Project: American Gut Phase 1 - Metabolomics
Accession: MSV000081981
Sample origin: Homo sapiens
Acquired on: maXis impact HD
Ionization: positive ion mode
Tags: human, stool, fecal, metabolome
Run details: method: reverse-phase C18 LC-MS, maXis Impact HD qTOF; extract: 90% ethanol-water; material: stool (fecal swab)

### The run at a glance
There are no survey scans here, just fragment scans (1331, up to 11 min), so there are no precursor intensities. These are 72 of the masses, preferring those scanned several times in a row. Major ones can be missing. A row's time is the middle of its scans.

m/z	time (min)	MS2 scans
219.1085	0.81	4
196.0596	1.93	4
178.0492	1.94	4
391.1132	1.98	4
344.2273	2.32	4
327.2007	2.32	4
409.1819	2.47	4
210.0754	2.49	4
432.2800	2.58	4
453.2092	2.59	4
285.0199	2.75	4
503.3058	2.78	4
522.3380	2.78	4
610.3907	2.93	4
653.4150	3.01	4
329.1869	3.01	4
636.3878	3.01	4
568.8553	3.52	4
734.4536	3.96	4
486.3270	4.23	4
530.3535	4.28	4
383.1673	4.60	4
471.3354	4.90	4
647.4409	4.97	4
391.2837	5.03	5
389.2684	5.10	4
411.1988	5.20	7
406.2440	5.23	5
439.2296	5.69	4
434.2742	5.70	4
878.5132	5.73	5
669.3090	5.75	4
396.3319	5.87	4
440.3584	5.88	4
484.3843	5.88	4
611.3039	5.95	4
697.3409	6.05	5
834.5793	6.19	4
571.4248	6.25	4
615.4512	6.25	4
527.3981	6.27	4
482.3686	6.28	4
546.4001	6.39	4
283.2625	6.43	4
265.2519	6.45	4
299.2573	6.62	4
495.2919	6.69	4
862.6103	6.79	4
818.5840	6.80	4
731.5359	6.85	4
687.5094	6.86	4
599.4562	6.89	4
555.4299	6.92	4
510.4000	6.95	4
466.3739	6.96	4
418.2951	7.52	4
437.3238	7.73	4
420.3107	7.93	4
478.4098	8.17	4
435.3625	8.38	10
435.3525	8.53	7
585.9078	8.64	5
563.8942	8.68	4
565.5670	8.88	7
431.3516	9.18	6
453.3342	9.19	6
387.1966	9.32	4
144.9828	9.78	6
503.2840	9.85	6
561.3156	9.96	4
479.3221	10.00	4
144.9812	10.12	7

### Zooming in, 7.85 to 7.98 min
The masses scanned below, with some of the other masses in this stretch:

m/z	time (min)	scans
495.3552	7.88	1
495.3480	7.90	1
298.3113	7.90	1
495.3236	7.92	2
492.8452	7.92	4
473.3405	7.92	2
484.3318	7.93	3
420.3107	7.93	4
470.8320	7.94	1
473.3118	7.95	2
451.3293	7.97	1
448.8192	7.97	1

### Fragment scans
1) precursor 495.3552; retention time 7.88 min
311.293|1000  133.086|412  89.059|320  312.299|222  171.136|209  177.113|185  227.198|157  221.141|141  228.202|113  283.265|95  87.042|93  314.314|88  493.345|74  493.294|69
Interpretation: Best ion formula, uncertain: C24H52N2O6P+. This scan alone may not settle the call.
Peaks:
  311.293: C20H39O2+

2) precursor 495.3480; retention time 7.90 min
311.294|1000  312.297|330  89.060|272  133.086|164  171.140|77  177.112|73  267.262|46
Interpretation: Best ion formula, uncertain: C32H47O4+. This scan alone may not settle the call.
Peaks:
  311.294: C20H39O2+

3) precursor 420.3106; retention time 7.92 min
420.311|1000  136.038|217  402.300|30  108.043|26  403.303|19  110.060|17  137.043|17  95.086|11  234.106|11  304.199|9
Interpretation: Best ion formula, uncertain: C25H42NO4+. This scan alone may not settle the call.
Peaks:
  95.086: C7H11+
  108.043: C6H6NO+
  110.060: C6H8NO+
  136.038: C7H6NO2+
  402.300: C25H40NO3+ (H2O lost)
  420.311: C25H42NO4+ (precursor)

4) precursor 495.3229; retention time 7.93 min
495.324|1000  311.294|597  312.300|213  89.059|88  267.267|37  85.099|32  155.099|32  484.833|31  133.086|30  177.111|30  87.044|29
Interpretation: Tentative formulas, best first: C28H48O5P+, score 0.18. Low-mass fragments fit 89.059 C4H9O2+.

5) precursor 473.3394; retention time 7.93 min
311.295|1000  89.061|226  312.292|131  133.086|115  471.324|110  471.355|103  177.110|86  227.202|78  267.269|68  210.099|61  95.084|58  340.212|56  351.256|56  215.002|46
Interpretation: Tentatively Phylloquinone, CC(=CCC1=C(C)C(=O)c2ccccc2C1=O)CCCC(C)CCCC(C)CCCC(C)C or a related isomer (C31H46O2, [M+Na]+). This scan alone may not settle the call.
Peaks:
  227.202: C14H27O2+
  267.269: C18H35O+
  311.295: C20H39O2+

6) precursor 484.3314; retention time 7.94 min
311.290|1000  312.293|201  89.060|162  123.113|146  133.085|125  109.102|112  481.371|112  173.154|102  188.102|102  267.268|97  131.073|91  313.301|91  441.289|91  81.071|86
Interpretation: Low-mass fragments fit 173.154 C10H21O2+, 89.060 C4H9O2+, 81.071 C6H9+. Commonly read as 89.060 (polyethylene glycol unit), though other structures fit.

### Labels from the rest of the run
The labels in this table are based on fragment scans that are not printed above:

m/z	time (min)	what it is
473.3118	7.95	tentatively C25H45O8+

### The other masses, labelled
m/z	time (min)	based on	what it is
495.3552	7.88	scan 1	tentatively C24H52N2O6P+
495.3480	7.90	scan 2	tentatively C32H47O4+
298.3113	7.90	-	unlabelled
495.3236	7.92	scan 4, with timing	probably [M+2Na-H]+ of the molecule that gives 473.3405 (tentatively Phylloquinone or an isomer)
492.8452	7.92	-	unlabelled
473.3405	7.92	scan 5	tentatively Phylloquinone or an isomer, C31H46O2 [M+Na]+
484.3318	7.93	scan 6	unlabelled
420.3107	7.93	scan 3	tentatively C25H42NO4+
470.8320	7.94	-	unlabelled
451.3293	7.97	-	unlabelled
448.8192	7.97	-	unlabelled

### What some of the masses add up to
- At 7.92 min, 2 masses probably come from one molecule, tentatively Phylloquinone or an isomer (C31H46O2): 473.3405 [M+Na]+ and 495.3236 [M+2Na-H]+.